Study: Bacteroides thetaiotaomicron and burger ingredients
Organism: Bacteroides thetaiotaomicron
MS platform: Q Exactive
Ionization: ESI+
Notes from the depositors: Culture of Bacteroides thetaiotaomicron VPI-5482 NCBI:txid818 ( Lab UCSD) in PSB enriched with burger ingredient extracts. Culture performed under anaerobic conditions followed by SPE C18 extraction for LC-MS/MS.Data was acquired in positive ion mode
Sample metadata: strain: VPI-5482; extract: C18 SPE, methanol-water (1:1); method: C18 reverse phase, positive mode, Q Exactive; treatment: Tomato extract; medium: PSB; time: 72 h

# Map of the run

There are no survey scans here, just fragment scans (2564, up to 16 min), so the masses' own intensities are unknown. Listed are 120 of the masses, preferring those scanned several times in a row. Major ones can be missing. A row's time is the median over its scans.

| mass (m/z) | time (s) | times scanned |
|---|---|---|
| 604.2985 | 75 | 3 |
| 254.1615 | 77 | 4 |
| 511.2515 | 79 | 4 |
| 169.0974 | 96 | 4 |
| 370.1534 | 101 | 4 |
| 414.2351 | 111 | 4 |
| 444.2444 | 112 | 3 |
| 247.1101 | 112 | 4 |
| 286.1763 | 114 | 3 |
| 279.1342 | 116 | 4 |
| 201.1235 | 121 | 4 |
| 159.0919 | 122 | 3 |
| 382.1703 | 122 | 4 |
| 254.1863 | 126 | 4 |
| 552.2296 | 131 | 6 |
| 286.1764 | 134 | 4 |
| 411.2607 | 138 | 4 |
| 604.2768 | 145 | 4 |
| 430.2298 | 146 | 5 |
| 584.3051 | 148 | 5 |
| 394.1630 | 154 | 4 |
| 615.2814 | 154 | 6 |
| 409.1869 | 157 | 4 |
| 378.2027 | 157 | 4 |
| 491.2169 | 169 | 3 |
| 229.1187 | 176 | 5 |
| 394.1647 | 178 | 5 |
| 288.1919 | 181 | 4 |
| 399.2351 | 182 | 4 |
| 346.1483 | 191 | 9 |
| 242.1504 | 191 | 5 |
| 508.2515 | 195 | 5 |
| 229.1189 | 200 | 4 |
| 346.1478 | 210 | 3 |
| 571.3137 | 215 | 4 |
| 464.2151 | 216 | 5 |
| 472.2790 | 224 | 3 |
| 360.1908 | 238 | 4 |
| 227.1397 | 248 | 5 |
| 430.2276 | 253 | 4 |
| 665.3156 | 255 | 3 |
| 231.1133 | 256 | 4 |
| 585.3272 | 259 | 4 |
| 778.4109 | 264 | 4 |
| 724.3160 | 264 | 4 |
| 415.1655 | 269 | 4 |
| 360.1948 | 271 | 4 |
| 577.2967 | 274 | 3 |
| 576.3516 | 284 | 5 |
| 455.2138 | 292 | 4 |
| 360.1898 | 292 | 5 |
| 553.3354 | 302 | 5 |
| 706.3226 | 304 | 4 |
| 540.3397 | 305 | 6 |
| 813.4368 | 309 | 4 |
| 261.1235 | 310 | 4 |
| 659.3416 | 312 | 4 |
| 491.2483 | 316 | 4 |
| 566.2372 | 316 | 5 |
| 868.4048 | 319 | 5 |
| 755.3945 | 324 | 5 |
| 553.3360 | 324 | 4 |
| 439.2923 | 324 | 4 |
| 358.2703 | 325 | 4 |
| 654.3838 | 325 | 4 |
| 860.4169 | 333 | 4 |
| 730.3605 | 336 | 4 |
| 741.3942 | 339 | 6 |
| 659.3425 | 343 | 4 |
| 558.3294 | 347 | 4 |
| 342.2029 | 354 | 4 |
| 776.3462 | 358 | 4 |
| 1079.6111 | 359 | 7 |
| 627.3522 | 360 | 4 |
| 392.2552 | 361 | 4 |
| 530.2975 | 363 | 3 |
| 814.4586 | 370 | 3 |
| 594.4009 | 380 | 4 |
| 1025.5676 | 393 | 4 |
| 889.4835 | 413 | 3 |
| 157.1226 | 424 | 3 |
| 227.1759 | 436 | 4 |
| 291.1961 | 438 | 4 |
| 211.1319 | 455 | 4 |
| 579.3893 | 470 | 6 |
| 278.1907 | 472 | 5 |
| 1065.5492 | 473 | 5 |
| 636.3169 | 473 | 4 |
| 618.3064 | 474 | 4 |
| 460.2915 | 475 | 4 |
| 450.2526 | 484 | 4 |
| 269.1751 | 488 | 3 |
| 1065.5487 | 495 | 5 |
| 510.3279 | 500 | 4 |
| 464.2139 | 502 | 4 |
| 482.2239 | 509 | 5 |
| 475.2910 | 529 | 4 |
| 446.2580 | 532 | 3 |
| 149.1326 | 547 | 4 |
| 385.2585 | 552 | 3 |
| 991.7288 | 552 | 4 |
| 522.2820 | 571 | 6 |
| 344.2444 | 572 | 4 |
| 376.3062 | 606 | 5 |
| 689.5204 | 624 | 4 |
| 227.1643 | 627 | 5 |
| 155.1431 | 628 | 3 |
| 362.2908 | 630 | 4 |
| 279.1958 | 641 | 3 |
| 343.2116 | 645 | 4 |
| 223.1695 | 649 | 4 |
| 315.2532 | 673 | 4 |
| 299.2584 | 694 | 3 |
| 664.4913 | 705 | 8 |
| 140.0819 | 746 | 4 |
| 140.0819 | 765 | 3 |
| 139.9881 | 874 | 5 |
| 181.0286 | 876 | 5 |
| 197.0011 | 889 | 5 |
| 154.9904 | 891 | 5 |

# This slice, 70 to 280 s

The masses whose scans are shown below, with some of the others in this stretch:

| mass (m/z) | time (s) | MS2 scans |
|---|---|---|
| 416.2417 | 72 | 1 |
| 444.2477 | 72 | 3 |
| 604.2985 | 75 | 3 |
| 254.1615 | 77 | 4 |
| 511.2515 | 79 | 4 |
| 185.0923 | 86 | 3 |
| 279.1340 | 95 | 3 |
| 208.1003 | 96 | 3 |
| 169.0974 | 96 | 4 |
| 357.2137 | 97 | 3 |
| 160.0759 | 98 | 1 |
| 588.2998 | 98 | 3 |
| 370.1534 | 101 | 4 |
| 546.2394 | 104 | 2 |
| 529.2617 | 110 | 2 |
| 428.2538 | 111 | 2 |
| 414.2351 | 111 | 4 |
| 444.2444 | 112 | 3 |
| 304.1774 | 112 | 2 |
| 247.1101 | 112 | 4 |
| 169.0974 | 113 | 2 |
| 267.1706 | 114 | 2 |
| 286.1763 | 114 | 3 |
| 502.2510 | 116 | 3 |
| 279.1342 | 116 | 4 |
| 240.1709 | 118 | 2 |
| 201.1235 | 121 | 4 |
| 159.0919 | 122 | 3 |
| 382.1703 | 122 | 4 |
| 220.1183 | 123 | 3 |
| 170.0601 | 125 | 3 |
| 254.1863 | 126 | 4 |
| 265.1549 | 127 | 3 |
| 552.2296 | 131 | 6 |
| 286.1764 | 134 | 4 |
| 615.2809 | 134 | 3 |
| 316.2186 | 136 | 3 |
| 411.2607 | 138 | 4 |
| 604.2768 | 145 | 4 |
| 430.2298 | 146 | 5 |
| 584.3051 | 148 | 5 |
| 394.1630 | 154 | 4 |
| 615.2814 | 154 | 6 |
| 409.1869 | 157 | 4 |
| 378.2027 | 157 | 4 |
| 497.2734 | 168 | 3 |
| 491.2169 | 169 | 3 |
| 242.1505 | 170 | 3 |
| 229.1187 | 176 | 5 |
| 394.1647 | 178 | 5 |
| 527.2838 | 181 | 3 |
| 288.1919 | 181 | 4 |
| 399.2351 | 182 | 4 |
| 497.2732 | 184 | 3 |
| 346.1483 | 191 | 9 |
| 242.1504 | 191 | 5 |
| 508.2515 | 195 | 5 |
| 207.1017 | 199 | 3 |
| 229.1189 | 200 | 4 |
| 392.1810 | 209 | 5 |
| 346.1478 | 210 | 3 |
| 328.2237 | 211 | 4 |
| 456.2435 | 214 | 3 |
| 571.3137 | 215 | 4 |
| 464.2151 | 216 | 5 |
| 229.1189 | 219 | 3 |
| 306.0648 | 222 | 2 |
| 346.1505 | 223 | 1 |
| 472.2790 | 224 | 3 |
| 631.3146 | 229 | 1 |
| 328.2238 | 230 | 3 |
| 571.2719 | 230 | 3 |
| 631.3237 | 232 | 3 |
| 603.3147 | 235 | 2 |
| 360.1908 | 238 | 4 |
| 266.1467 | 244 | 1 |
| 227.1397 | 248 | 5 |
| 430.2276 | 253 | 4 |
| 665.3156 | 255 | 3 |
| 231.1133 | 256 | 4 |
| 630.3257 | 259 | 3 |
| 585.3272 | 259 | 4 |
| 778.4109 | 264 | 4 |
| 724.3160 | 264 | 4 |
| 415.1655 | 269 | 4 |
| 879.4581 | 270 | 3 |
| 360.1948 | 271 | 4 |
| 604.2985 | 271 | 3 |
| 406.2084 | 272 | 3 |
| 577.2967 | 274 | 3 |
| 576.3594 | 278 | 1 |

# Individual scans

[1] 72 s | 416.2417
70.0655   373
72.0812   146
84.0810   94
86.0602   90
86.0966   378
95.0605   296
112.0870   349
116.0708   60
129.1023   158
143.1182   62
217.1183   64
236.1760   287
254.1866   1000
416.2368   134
C19H34N3O7+; most likely C19H33N3O7 as [M+H]+. No structure assigned.
Chance of each structure for C19H33N3O7 [M+H]+:
  O=C(CCCCCCCOC1OC(CO)C(O)C(O)C1O)NCCc1cnc[nH]1 (in silico), p=0.06
  CC(CCCCCC(=O)NCCc1cnc[nH]1)OC1OC(CO)C(O)C(O)C1O (in silico), p=0.06
  CCCCCC(CC(=O)NCCc1cnc[nH]1)OC1OC(CO)C(O)C(O)C1O (in silico), p=0.04
  not listed, p=0.84
Peak formulas, by exact mass:
  70.0655 C4H8N+
  72.0812 C4H10N+
  84.0810 C5H10N+
  86.0602 C4H8NO+
  86.0966 C5H12N+
  95.0605 C5H7N2+
  112.0870 C5H10N3+
  116.0708 C5H10NO2+
  129.1023 C6H13N2O+
  143.1182 C7H15N2O+
  217.1183 C9H17N2O4+
  236.1760 C13H22N3O+
  254.1866 C13H24N3O2+
  416.2368 C19H34N3O7+ precursor

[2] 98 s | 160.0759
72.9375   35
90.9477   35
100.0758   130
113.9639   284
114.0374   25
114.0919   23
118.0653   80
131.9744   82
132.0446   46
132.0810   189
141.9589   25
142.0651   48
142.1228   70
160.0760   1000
Composition C10H10NO+; not identified further.

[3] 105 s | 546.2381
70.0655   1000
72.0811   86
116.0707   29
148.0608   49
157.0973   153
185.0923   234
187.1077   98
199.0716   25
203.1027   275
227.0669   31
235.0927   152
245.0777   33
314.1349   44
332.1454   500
By mass alone: 157.0973 C7H13N2O2+, 72.0811 C4H10N+, 70.0655 C4H8N+. Possible markers: 70.0655 (proline immonium). Ranked ion formulas (unconfirmed): C26H36N5O6S+ 0.09.

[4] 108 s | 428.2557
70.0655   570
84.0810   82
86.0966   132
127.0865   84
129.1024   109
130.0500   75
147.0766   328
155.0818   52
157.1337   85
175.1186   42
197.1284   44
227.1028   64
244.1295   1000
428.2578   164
By mass alone: 157.1337 C8H17N2O+, 155.0818 C7H11N2O2+, 147.0766 C5H11N2O3+, 130.0500 C5H8NO3+, 129.1024 C6H13N2O+, 127.0865 C6H11N2O+, 86.0966 C5H12N+, 84.0810 C5H10N+, 70.0655 C4H8N+. Possible markers: 70.0655 (proline immonium). Ranked ion formulas (unconfirmed): C24H34N3O4+ 0.16.

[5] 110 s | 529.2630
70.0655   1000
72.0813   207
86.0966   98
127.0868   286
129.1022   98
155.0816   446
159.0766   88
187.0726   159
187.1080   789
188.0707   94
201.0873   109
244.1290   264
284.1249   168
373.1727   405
C22H37N6O9+; most likely C22H36N6O9 as [M+H]+. No structure assigned.
Peak formulas, by exact mass:
  70.0655 C4H8N+
  72.0813 C4H10N+
  86.0966 C5H12N+
  127.0868 C6H11N2O+
  129.1022 C6H13N2O+
  155.0816 C7H11N2O2+
  159.0766 C6H11N2O3+
  187.0726 C8H7N6+
  187.1080 C8H15N2O3+
  188.0707 C11H10NO2+
  201.0873 C8H13N2O4+
  244.1290 C10H18N3O4+
  284.1249 C12H18N3O5+
  373.1727 C15H25N4O7+

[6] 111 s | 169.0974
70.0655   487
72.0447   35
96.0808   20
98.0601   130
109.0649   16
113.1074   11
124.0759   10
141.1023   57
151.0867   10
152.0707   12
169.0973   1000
Likely Cyclo(-Ala-Pro), CC1N=C(O)C2CCCN2C1=O (C8H12N2O2, [M+H]+). Class: Carboxylic acids and derivatives.
Chance of each structure for C8H12N2O2 [M+H]+:
  Cyclo(-Ala-Pro), CC1N=C(O)C2CCCN2C1=O, p=0.71
  not listed, p=0.29
Peak formulas, by exact mass:
  70.0655 C4H8N+ pyrrolinium (proline/pyrrolidine immonium)
  72.0447 C3H6NO+ loss of C5H7NO
  96.0808 C6H10N+ loss of C2H3NO2
  98.0601 C5H8NO+ loss of C3H5NO
  141.1023 C7H13N2O+ loss of CO
  169.0973 C8H13N2O2+ precursor

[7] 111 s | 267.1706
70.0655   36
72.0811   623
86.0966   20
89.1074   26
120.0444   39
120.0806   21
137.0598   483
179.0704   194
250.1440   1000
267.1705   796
Likely COc1cc(CCC(=O)NCCCCN)ccc1O (C14H22N2O3, [M+H]+). Class: Phenols.
Chance of each structure for C14H22N2O3 [M+H]+:
  COc1cc(CCC(=O)NCCCCN)ccc1O, p=0.77
  not listed, p=0.23
Peak formulas, by exact mass:
  72.0811 C4H10N+ from *CCCCN
  137.0598 C8H9O2+ from *Cc1ccc(O)c(OC)c1
  179.0704 C10H11O3+ from *C(=O)CCc1ccc(O)c(OC)c1
  250.1440 C14H20NO3+ loss of NH3
  267.1705 C14H23N2O3+ precursor

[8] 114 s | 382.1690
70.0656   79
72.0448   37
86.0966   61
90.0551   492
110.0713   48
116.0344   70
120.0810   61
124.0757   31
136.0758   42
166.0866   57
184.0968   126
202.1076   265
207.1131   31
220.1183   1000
Tentatively CC(C)(COC1OC(CO)C(O)C(O)C1O)C(O)C(=O)NCCC(=O)O or a related isomer (C15H27NO10, [M+H]+). Class: Fatty Acyls.
Chance of each structure for C15H27NO10 [M+H]+:
  CC(C)(COC1OC(CO)C(O)C(O)C1O)C(O)C(=O)NCCC(=O)O, p=0.23
  not listed, p=0.77
Peak formulas, by exact mass:
  70.0656 C4H8N+
  86.0966 C5H12N+
  90.0551 C3H8NO2+
  116.0344 C4H6NO3+
  120.0810 C8H10N+
  136.0758 C8H10NO+
  166.0866 C9H12NO2+
  184.0968 C9H14NO3+
  202.1076 C9H16NO4+
  220.1183 C9H18NO5+

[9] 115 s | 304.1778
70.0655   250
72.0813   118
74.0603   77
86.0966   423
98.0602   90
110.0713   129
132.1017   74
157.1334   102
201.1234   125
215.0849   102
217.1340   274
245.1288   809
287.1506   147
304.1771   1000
Tentatively N=C(N)NCCCC1NC(=O)C(Cc2ccccc2)NC1=O or a related isomer (C15H21N5O2, [M+H]+). A better scan would help confirm this.
Peak formulas, by exact mass:
  70.0655 C4H8N+
  72.0813 C4H10N+
  74.0603 C3H8NO+
  86.0966 C5H12N+
  98.0602 C5H8NO+
  110.0713 C5H8N3+
  132.1017 C6H14NO2+
  157.1334 C8H17N2O+
  217.1340 C13H17N2O+ loss of C2H5N3O
  245.1288 C14H17N2O2+ loss of CH5N3
  287.1506 C15H19N4O2+ loss of NH3
  304.1771 C15H22N5O2+ precursor

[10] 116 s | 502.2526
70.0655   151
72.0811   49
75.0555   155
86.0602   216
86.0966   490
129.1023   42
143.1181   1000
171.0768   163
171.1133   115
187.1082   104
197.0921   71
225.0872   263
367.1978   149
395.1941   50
Ion formula probably C21H36N5O9+.
Peak formulas, by exact mass:
  70.0655 C4H8N+
  72.0811 C4H10N+
  75.0555 C2H7N2O+
  86.0602 C4H8NO+
  86.0966 C5H12N+
  129.1023 C6H13N2O+
  143.1181 C7H15N2O+
  171.0768 C7H11N2O3+
  171.1133 C8H15N2O2+
  187.1082 C8H15N2O3+
  197.0921 C9H13N2O3+
  225.0872 C10H13N2O4+

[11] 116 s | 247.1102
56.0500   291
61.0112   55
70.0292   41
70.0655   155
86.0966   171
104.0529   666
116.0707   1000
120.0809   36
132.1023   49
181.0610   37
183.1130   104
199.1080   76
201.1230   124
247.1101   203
[M+H]+ of C10H18N2O3S; probably Methionylproline, CSCCC(N)C(=O)N1CCCC1C(=O)O or a near isomer. Class: Carboxylic acids and derivatives.
Peak formulas, by exact mass:
  56.0500 C3H6N+
  61.0112 C2H5S+
  70.0292 C3H4NO+
  70.0655 C4H8N+
  86.0966 C5H12N+
  104.0529 C4H10NS+
  116.0707 C5H10NO2+
  132.1023 C6H14NO2+
  183.1130 C9H15N2O2+ loss of CH4OS
  199.1080 C9H15N2O3+ loss of CH4S
  201.1230 C9H17N2O3+ loss of CH2S
  247.1101 C10H19N2O3S+ precursor

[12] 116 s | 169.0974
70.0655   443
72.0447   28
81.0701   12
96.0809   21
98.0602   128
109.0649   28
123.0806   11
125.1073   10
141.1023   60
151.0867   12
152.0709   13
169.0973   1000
Likely Cyclo(-Ala-Pro), CC1N=C(O)C2CCCN2C1=O (C8H12N2O2, [M+H]+). Class: Carboxylic acids and derivatives.
Chance of each structure for C8H12N2O2 [M+H]+:
  Cyclo(-Ala-Pro), CC1N=C(O)C2CCCN2C1=O, p=0.71
  not listed, p=0.29
Peak formulas, by exact mass:
  70.0655 C4H8N+ pyrrolinium (proline/pyrrolidine immonium)
  72.0447 C3H6NO+ loss of C5H7NO
  96.0809 C6H10N+ loss of C2H3NO2
  98.0602 C5H8NO+ loss of C3H5NO
  109.0649 C7H9O+ loss of CH4N2O
  141.1023 C7H13N2O+ loss of CO
  169.0973 C8H13N2O2+ precursor

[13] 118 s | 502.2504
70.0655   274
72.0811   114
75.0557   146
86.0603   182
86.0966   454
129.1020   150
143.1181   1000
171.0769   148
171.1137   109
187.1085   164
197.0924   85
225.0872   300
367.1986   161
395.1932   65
Ion formula probably C21H36N5O9+.
Peak formulas, by exact mass:
  70.0655 C4H8N+
  72.0811 C4H10N+
  75.0557 C2H7N2O+
  86.0603 C4H8NO+
  86.0966 C5H12N+
  129.1020 C6H13N2O+
  143.1181 C7H15N2O+
  171.0769 C7H11N2O3+
  171.1137 C8H15N2O2+
  187.1085 C8H15N2O3+
  197.0924 C9H13N2O3+
  225.0872 C10H13N2O4+
  367.1986 C17H27N4O5+
  395.1932 C18H27N4O6+

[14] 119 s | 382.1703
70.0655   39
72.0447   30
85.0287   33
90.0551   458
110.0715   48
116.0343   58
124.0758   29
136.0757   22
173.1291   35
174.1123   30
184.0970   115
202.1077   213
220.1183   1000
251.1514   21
Tentatively CC(C)(COC1OC(CO)C(O)C(O)C1O)C(O)C(=O)NCCC(=O)O or a related isomer (C15H27NO10, [M+H]+). Class: Fatty Acyls.
Chance of each structure for C15H27NO10 [M+H]+:
  CC(C)(COC1OC(CO)C(O)C(O)C1O)C(O)C(=O)NCCC(=O)O, p=0.23
  not listed, p=0.77
Peak formulas, by exact mass:
  90.0551 C3H8NO2+
  116.0343 C4H6NO3+
  184.0970 C9H14NO3+
  202.1077 C9H16NO4+
  220.1183 C9H18NO5+

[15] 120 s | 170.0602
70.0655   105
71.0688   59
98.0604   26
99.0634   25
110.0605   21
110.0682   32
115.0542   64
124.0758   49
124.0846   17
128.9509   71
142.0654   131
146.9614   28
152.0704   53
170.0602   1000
[M+H-H2O]+ of C11H9NO2; best candidate, uncertain: Indoleacrylic acid, O=C(O)C=Cc1c[nH]c2ccccc12.

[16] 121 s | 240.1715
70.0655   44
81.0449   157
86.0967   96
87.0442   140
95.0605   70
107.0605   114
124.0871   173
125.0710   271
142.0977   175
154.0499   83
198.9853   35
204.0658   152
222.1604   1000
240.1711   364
Likely CCCCCC(=O)NC(CO)Cc1cnc[nH]1 (C12H21N3O2, [M+H]+). Class: Fatty Acyls.
Chance of each structure for C12H21N3O2 [M+H]+:
  CCCCCC(=O)NC(CO)Cc1cnc[nH]1, p=0.71
  not listed, p=0.29
Peak formulas, by exact mass:
  70.0655 C4H8N+
  81.0449 C4H5N2+ from *Cc1cnc[nH]1
  86.0967 C5H12N+
  87.0442 C4H7O2+
  95.0605 C5H7N2+
  107.0605 C6H7N2+
  124.0871 C6H10N3+
  125.0710 C6H9N2O+ from *C(CO)Cc1cnc[nH]1
  142.0977 C6H12N3O+ from *NC(CO)Cc1cnc[nH]1
  222.1604 C12H20N3O+ loss of H2O
  240.1711 C12H22N3O2+ precursor

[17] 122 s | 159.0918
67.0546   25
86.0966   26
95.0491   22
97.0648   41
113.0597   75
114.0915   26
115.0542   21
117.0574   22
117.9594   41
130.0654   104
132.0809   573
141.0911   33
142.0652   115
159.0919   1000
[M+H]+ of C10H10N2; best candidate, uncertain: 1,5-Naphthalenediamine, Nc1cccc2c(N)cccc12. A better scan would help confirm this.
Chance of each structure for C10H10N2 [M+H]+:
  1,5-Naphthalenediamine, Nc1cccc2c(N)cccc12, p=0.52
  3-methyl-1,2-dihydroindole-3-carbonitrile, CC1(C#N)CNc2ccccc21, p=0.03
  2-methylidene-1H-quinolin-5-amine, C=C1C=Cc2c(N)cccc2N1, p=0.03
  not listed, p=0.42
Peak formulas, by exact mass:
  67.0546 C5H7+ loss of C5H4N2
  130.0654 C9H8N+ loss of CH3N
  132.0809 C9H10N+ loss of HCN
  142.0652 C10H8N+ loss of NH3
  159.0919 C10H11N2+ precursor

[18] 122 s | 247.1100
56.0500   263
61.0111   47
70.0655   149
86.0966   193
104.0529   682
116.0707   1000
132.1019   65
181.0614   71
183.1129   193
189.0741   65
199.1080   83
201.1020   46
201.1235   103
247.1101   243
[M+H]+ of C10H18N2O3S; probably Methionylproline, CSCCC(N)C(=O)N1CCCC1C(=O)O or a near isomer. Class: Carboxylic acids and derivatives.
Peak formulas, by exact mass:
  56.0500 C3H6N+
  61.0111 C2H5S+
  70.0655 C4H8N+
  86.0966 C5H12N+
  104.0529 C4H10NS+
  116.0707 C5H10NO2+
  132.1019 C6H14NO2+
  183.1129 C9H15N2O2+ loss of CH4OS
  199.1080 C9H15N2O3+ loss of CH4S
  201.1235 C9H17N2O3+ loss of CH2S
  247.1101 C10H19N2O3S+ precursor

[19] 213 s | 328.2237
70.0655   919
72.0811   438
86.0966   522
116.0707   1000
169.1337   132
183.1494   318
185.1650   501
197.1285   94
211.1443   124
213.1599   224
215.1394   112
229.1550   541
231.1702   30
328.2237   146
C16H30N3O4+; most likely C16H29N3O4 as [M+H]+. No structure assigned. Class: Carboxylic acids and derivatives.
Chance of each structure for C16H29N3O4 [M+H]+:
  Ile-Val-Pro, CCC(C)C(N)C(=O)NC(C(=O)N1CCCC1C(=O)O)C(C)C, p=0.14
  Leu-Val-Pro, CC(C)CC(N)C(=O)NC(C(=O)N1CCCC1C(=O)O)C(C)C, p=0.06
  Val-Ile-Pro, CCC(C)C(NC(=O)C(N)C(C)C)C(=O)N1CCCC1C(=O)O, p=0.06
  not listed, p=0.74
Peak formulas, by exact mass:
  70.0655 C4H8N+
  72.0811 C4H10N+
  86.0966 C5H12N+
  116.0707 C5H10NO2+
  169.1337 C9H17N2O+
  183.1494 C10H19N2O+
  185.1650 C10H21N2O+
  197.1285 C10H17N2O2+
  211.1443 C11H19N2O2+
  213.1599 C11H21N2O2+
  215.1394 C10H19N2O3+
  229.1550 C11H21N2O3+ loss of C5H9NO
  328.2237 C16H30N3O4+ precursor

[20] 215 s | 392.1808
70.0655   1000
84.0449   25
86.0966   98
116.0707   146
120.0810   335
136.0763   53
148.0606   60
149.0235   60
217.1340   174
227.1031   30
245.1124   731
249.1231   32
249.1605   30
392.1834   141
C19H26N3O6+; most likely C19H25N3O6 as [M+H]+. No structure assigned.
Chance of each structure for C19H25N3O6 [M+H]+:
  Pro-Phe-Glu, O=C(O)CCC(NC(=O)C(Cc1ccccc1)NC(=O)C1CCCN1)C(=O)O, p=0.09
  Pro-Glu-Phe, O=C(O)CCC(NC(=O)C1CCCN1)C(=O)NC(Cc1ccccc1)C(=O)O, p=0.09
  COC(=O)C(CC(=O)O)NC(=O)C1CCCN1C(=O)C(N)Cc1ccccc1 (in silico), p=0.03
  not listed, p=0.79
Peak formulas, by exact mass:
  70.0655 C4H8N+
  86.0966 C5H12N+
  116.0707 C5H10NO2+
  120.0810 C8H10N+
  136.0763 C8H10NO+
  148.0606 C5H10NO4+
  149.0235 C8H5O3+
  217.1340 C13H17N2O+
  392.1834 C19H26N3O6+ precursor

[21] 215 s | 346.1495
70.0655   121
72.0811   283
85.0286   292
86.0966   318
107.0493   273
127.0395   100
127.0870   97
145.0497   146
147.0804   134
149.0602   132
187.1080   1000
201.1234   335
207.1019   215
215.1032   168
Ion formula probably C15H24NO8+. Class: Organooxygen compounds. A better scan would help confirm this.
Peak formulas, by exact mass:
  85.0286 C4H5O2+
  107.0493 C7H7O+
  127.0395 C6H7O3+
  145.0497 C6H9O4+
  147.0804 C10H11O+
  149.0602 C9H9O2+
  207.1019 C12H15O3+

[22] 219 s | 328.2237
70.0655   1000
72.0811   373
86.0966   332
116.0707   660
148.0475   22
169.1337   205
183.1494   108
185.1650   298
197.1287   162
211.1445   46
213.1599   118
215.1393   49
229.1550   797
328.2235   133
Tentatively Diprotin B, CC(C)CC(NC(=O)C1CCCN1C(=O)C(N)C(C)C)C(=O)O or a related isomer (C16H29N3O4, [M+H]+). Class: Carboxylic acids and derivatives.
Chance of each structure for C16H29N3O4 [M+H]+:
  Diprotin B, CC(C)CC(NC(=O)C1CCCN1C(=O)C(N)C(C)C)C(=O)O, p=0.30
  CCC(C)C(NC(=O)C1CCCN1C(=O)C(N)C(C)C)C(=O)O, p=0.11
  not listed, p=0.59
Peak formulas, by exact mass:
  70.0655 C4H8N+
  72.0811 C4H10N+
  86.0966 C5H12N+
  116.0707 C5H10NO2+
  169.1337 C9H17N2O+
  183.1494 C10H19N2O+
  185.1650 C10H21N2O+
  197.1287 C10H17N2O2+
  211.1445 C11H19N2O2+
  213.1599 C11H21N2O2+
  215.1393 C10H19N2O3+
  229.1550 C11H21N2O3+ loss of C5H9NO
  328.2235 C16H30N3O4+ precursor

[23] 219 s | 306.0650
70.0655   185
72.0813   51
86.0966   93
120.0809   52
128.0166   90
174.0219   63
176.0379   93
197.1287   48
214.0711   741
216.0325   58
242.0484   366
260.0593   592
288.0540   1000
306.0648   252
Ion formula probably C11H16NO7S+. Class: Carboxylic acids and derivatives.
Peak formulas, by exact mass:
  70.0655 C4H8N+
  72.0813 C4H10N+
  86.0966 C5H12N+
  120.0809 C8H10N+
  128.0166 C5H6NOS+
  174.0219 C6H8NO3S+
  176.0379 C6H10NO3S+
  214.0711 C9H12NO5+ loss of C2H4O2S
  216.0325 C8H10NO4S+ loss of C3H6O3
  242.0484 C10H12NO4S+ loss of CH2O2 + H2O
  260.0593 C10H14NO5S+ loss of CH2O2
  288.0540 C11H14NO6S+ loss of H2O
  306.0648 C11H16NO7S+ precursor

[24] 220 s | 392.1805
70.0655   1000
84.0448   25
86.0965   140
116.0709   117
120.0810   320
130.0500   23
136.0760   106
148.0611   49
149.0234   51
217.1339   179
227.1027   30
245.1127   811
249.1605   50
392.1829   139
C19H26N3O6+; most likely C19H25N3O6 as [M+H]+. No structure assigned.
Chance of each structure for C19H25N3O6 [M+H]+:
  Pro-Phe-Glu, O=C(O)CCC(NC(=O)C(Cc1ccccc1)NC(=O)C1CCCN1)C(=O)O, p=0.09
  Pro-Glu-Phe, O=C(O)CCC(NC(=O)C1CCCN1)C(=O)NC(Cc1ccccc1)C(=O)O, p=0.09
  COC(=O)C(CC(=O)O)NC(=O)C1CCCN1C(=O)C(N)Cc1ccccc1 (in silico), p=0.03
  not listed, p=0.79
Peak formulas, by exact mass:
  70.0655 C4H8N+
  86.0965 C5H12N+
  116.0709 C5H10NO2+
  120.0810 C8H10N+
  136.0760 C8H10NO+
  148.0611 C5H10NO4+
  149.0234 C8H5O3+
  217.1339 C13H17N2O+
  245.1127 C10H17N2O5+
  249.1605 C14H21N2O2+
  392.1829 C19H26N3O6+ precursor

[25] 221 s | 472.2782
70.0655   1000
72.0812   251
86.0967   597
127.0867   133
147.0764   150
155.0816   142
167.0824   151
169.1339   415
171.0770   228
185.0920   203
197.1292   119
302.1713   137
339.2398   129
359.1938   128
C21H38N5O7+; most likely C21H37N5O7 as [M+H]+. No structure assigned. A better scan would help confirm this.
Peak formulas, by exact mass:
  70.0655 C4H8N+
  72.0812 C4H10N+
  86.0967 C5H12N+
  127.0867 C6H11N2O+
  147.0764 C5H11N2O3+
  155.0816 C7H11N2O2+
  167.0824 C8H11N2O2+
  169.1339 C9H17N2O+
  171.0770 C7H11N2O3+
  185.0920 C8H13N2O3+
  197.1292 C10H17N2O2+
  302.1713 C13H24N3O5+
  339.2398 C17H31N4O3+
  359.1938 C15H27N4O6+

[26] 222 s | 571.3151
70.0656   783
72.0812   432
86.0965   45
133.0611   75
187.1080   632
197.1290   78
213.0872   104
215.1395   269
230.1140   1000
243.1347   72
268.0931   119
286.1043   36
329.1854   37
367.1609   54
By mass alone: 72.0812 C4H10N+, 70.0656 C4H8N+. Possible markers: 70.0656 (proline immonium).

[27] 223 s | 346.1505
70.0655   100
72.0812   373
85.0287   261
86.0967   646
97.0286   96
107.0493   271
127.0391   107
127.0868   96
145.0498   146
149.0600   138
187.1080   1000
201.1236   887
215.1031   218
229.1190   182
Composition C15H24NO8+; not identified further. Much of the strong signal is not assigned to this ion.

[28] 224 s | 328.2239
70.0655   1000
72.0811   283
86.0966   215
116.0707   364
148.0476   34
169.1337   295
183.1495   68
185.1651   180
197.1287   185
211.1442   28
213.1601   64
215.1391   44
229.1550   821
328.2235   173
Tentatively Diprotin B, CC(C)CC(NC(=O)C1CCCN1C(=O)C(N)C(C)C)C(=O)O or a related isomer (C16H29N3O4, [M+H]+). Class: Carboxylic acids and derivatives.
Chance of each structure for C16H29N3O4 [M+H]+:
  Diprotin B, CC(C)CC(NC(=O)C1CCCN1C(=O)C(N)C(C)C)C(=O)O, p=0.30
  CCC(C)C(NC(=O)C1CCCN1C(=O)C(N)C(C)C)C(=O)O, p=0.11
  not listed, p=0.59
Peak formulas, by exact mass:
  70.0655 C4H8N+
  72.0811 C4H10N+
  86.0966 C5H12N+
  116.0707 C5H10NO2+
  169.1337 C9H17N2O+
  183.1495 C10H19N2O+
  185.1651 C10H21N2O+
  197.1287 C10H17N2O2+
  213.1601 C11H21N2O2+
  215.1391 C10H19N2O3+
  229.1550 C11H21N2O3+ loss of C5H9NO
  328.2235 C16H30N3O4+ precursor

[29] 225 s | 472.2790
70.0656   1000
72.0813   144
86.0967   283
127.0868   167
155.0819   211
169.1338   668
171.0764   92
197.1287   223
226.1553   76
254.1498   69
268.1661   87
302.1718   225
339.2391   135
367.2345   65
C21H38N5O7+; most likely C21H37N5O7 as [M+H]+. No structure assigned. A better scan would help confirm this.
Peak formulas, by exact mass:
  70.0656 C4H8N+
  72.0813 C4H10N+
  86.0967 C5H12N+
  127.0868 C6H11N2O+
  155.0819 C7H11N2O2+
  169.1338 C9H17N2O+
  171.0764 C7H11N2O3+
  197.1287 C10H17N2O2+
  226.1553 C11H20N3O2+
  254.1498 C12H20N3O3+
  268.1661 C13H22N3O3+
  302.1718 C13H24N3O5+
  367.2345 C18H31N4O4+

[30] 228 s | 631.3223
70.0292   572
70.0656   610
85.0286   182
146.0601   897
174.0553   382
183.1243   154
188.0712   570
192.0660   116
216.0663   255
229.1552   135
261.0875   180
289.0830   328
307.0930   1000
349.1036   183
C26H47N8O8S+; most likely C26H46N8O8S as [M+H]+. No structure assigned. A better scan would help confirm this.
Peak formulas, by exact mass:
  70.0292 C3H4NO+
  70.0656 C4H8N+
  85.0286 C4H5O2+
  146.0601 C9H8NO+
  183.1243 C8H15N4O+
  229.1552 C11H21N2O3+

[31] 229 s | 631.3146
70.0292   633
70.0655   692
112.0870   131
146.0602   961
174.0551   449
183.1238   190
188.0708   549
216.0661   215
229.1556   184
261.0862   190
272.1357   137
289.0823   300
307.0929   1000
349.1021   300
By mass alone: 112.0870 C5H10N3+, 70.0655 C4H8N+, 70.0292 C3H4NO+. Possible markers: 70.0655 (proline immonium).

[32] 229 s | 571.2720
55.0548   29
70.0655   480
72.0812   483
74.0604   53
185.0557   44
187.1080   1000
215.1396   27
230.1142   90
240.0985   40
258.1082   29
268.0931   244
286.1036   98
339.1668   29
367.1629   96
Ion formula probably C24H39N6O10+.
Peak formulas, by exact mass:
  70.0655 C4H8N+
  72.0812 C4H10N+
  74.0604 C3H8NO+
  185.0557 C7H9N2O4+
  187.1080 C8H15N2O3+
  230.1142 C9H16N3O4+
  240.0985 C10H14N3O4+
  268.0931 C11H14N3O5+
  286.1036 C11H16N3O6+

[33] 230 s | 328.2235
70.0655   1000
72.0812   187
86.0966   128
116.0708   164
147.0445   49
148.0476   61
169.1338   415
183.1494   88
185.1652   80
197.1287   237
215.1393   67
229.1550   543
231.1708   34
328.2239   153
Tentatively Diprotin B, CC(C)CC(NC(=O)C1CCCN1C(=O)C(N)C(C)C)C(=O)O or a related isomer (C16H29N3O4, [M+H]+). Class: Carboxylic acids and derivatives.
Chance of each structure for C16H29N3O4 [M+H]+:
  Diprotin B, CC(C)CC(NC(=O)C1CCCN1C(=O)C(N)C(C)C)C(=O)O, p=0.30
  CCC(C)C(NC(=O)C1CCCN1C(=O)C(N)C(C)C)C(=O)O, p=0.11
  not listed, p=0.59
Peak formulas, by exact mass:
  70.0655 C4H8N+
  72.0812 C4H10N+
  86.0966 C5H12N+
  116.0708 C5H10NO2+
  147.0445 C9H7O2+
  169.1338 C9H17N2O+
  183.1494 C10H19N2O+
  185.1652 C10H21N2O+
  197.1287 C10H17N2O2+
  215.1393 C10H19N2O3+
  229.1550 C11H21N2O3+ loss of C5H9NO
  328.2239 C16H30N3O4+ precursor

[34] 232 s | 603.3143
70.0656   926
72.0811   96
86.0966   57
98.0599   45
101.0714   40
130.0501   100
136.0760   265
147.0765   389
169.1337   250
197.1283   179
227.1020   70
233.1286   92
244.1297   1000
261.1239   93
[M+H]+ of C29H42N6O8; probably CC(C)C(N)C(=O)N1CCCC1C(=O)NC(Cc1ccc(O)cc1)C(=O)N1CCCC1C(=O)NC(CCC(N)=O)C(=O)O or a near isomer. Class: Polypeptides.
Peak formulas, by exact mass:
  70.0656 C4H8N+
  72.0811 C4H10N+
  86.0966 C5H12N+
  98.0599 C5H8NO+
  130.0501 C5H8NO3+
  136.0760 C8H10NO+
  147.0765 C5H11N2O3+
  169.1337 C9H17N2O+
  197.1283 C10H17N2O2+
  227.1020 C10H15N2O4+
  233.1286 C13H17N2O2+
  244.1297 C10H18N3O4+
  261.1239 C14H17N2O3+

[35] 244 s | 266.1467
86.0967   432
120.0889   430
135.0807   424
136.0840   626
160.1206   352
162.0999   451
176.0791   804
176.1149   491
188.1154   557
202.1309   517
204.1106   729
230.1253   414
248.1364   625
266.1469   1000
Precursor loses H2O to 248.1364, 2 H2O to 230.1253, CH2O2 + H2O to 202.1309, C6H10O4 to 120.0889. By mass alone: 86.0967 C5H12N+. Possible markers: 86.0967 (leucine or isoleucine immonium).

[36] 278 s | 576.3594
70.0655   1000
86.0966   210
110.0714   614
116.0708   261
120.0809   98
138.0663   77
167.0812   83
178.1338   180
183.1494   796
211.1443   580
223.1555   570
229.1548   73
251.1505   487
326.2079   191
By mass alone: 138.0663 C6H8N3O+, 120.0809 C8H10N+, 116.0708 C5H10NO2+, 110.0714 C5H8N3+, 86.0966 C5H12N+, 70.0655 C4H8N+. Possible markers: 110.0714 (histidine immonium), 86.0966 (leucine or isoleucine immonium), 70.0655 (proline immonium).

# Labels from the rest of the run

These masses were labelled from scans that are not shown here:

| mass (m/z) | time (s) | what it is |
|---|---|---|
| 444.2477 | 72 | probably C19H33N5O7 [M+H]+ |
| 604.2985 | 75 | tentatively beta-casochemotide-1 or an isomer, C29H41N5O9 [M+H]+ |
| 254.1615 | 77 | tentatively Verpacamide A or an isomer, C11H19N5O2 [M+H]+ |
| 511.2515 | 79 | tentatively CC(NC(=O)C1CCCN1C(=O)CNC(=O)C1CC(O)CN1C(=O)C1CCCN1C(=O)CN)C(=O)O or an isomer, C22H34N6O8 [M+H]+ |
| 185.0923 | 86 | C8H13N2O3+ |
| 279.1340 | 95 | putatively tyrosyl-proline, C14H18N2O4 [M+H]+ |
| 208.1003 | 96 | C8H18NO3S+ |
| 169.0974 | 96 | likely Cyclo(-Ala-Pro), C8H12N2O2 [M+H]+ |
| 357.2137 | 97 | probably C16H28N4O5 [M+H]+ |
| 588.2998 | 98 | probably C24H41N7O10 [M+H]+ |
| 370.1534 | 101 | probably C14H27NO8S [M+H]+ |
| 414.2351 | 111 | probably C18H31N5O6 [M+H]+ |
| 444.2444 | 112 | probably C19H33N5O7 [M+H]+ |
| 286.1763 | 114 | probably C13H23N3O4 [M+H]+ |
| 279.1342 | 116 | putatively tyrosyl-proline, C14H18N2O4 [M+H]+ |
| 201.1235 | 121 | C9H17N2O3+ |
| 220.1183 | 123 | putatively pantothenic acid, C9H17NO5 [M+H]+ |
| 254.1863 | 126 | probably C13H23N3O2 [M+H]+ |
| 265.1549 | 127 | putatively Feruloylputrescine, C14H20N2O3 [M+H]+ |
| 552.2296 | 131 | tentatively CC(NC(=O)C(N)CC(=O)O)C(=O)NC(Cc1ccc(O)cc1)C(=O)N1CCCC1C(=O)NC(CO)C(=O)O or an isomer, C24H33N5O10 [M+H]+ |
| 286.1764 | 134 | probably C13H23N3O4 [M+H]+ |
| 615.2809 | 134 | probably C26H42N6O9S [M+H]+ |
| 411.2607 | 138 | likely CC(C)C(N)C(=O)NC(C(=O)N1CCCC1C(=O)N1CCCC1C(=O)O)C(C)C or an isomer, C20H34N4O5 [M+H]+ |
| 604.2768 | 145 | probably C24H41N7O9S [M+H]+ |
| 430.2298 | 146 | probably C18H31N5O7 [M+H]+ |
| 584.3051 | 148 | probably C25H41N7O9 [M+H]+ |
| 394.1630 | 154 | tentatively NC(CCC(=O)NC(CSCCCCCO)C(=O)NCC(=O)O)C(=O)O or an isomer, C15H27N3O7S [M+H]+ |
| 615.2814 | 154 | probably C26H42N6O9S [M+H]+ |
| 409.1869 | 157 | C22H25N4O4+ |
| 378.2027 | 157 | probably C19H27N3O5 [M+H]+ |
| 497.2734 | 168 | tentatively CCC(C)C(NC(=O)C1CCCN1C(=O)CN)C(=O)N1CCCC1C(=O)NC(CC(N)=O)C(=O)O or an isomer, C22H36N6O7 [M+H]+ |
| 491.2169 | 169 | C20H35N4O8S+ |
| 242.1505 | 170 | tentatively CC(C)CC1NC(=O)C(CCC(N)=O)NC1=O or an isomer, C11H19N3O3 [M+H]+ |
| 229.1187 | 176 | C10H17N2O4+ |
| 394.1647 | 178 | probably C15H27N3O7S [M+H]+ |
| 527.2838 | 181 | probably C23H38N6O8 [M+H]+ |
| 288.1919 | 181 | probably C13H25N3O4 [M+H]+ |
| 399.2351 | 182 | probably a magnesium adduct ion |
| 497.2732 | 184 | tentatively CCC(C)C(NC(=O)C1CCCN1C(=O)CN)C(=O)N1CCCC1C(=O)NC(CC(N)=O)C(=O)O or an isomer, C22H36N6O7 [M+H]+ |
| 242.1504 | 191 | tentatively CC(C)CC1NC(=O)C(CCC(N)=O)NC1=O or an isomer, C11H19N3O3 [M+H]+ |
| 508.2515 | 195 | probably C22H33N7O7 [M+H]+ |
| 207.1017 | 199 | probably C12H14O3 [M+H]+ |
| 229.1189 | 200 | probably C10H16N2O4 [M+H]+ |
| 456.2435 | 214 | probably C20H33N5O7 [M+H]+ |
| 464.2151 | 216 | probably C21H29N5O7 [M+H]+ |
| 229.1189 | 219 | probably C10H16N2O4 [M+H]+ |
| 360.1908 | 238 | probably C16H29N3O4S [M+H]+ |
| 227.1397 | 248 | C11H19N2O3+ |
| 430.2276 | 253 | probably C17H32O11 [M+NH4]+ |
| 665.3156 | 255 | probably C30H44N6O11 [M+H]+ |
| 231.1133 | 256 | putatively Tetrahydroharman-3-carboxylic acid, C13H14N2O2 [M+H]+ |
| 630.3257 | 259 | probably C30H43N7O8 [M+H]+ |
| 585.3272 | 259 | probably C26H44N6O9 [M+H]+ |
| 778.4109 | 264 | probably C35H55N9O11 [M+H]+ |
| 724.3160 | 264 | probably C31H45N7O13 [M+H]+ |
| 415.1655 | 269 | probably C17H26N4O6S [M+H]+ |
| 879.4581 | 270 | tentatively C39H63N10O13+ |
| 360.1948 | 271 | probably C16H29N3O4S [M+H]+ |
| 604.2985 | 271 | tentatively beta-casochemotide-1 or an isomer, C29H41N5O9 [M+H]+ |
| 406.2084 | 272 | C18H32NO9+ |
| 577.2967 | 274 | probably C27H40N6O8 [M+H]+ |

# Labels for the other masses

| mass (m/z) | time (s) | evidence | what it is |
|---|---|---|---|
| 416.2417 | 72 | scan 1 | probably C19H33N3O7 [M+H]+ |
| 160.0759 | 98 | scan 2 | probably C10H10NO+ |
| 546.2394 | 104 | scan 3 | unknown |
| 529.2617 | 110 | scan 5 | probably C22H36N6O9 [M+H]+ |
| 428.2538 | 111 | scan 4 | unknown |
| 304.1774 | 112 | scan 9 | tentatively N=C(N)NCCCC1NC(=O)C(Cc2ccccc2)NC1=O or an isomer, C15H21N5O2 [M+H]+ |
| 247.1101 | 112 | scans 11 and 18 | likely Methionylproline or an isomer, C10H18N2O3S [M+H]+ |
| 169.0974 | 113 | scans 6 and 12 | likely Cyclo(-Ala-Pro), C8H12N2O2 [M+H]+ |
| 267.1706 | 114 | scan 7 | likely COc1cc(CCC(=O)NCCCCN)ccc1O, C14H22N2O3 [M+H]+ |
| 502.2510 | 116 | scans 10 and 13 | tentatively C21H36N5O9+ |
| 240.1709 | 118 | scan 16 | likely CCCCCC(=O)NC(CO)Cc1cnc[nH]1, C12H21N3O2 [M+H]+ |
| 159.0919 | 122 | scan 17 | tentatively 1,5-Naphthalenediamine, C10H10N2 [M+H]+, usually a lab contaminant |
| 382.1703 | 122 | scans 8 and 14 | tentatively CC(C)(COC1OC(CO)C(O)C(O)C1O)C(O)C(=O)NCCC(=O)O or an isomer, C15H27NO10 [M+H]+ |
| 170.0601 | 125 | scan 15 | tentatively Indoleacrylic acid, C11H9NO2 [M+H-H2O]+ |
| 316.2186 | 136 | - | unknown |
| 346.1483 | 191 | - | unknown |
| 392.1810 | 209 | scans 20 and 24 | probably C19H25N3O6 [M+H]+ |
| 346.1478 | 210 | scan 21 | tentatively C15H24NO8+ |
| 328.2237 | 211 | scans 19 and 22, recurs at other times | tentatively Diprotin B or an isomer, C16H29N3O4 [M+H]+ (perhaps background, or a peak's tail) |
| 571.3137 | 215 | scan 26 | unknown |
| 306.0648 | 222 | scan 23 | tentatively C11H16NO7S+ |
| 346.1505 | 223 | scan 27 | probably C15H24NO8+ (the spectrum may be mixed) |
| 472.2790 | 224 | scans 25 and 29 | probably C21H37N5O7 [M+H]+ |
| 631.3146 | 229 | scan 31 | unknown |
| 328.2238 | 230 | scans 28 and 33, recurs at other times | tentatively Diprotin B or an isomer, C16H29N3O4 [M+H]+ (perhaps background, or a peak's tail) |
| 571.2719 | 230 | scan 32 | tentatively C24H39N6O10+ |
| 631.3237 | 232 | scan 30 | probably C26H46N8O8S [M+H]+ |
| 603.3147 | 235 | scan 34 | likely CC(C)C(N)C(=O)N1CCCC1C(=O)NC(Cc1ccc(O)cc1)C(=O)N1CCCC1C(=O)NC(CCC(N)=O)C(=O)O or an isomer, C29H42N6O8 [M+H]+ |
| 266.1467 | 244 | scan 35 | unknown |
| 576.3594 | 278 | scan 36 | unknown |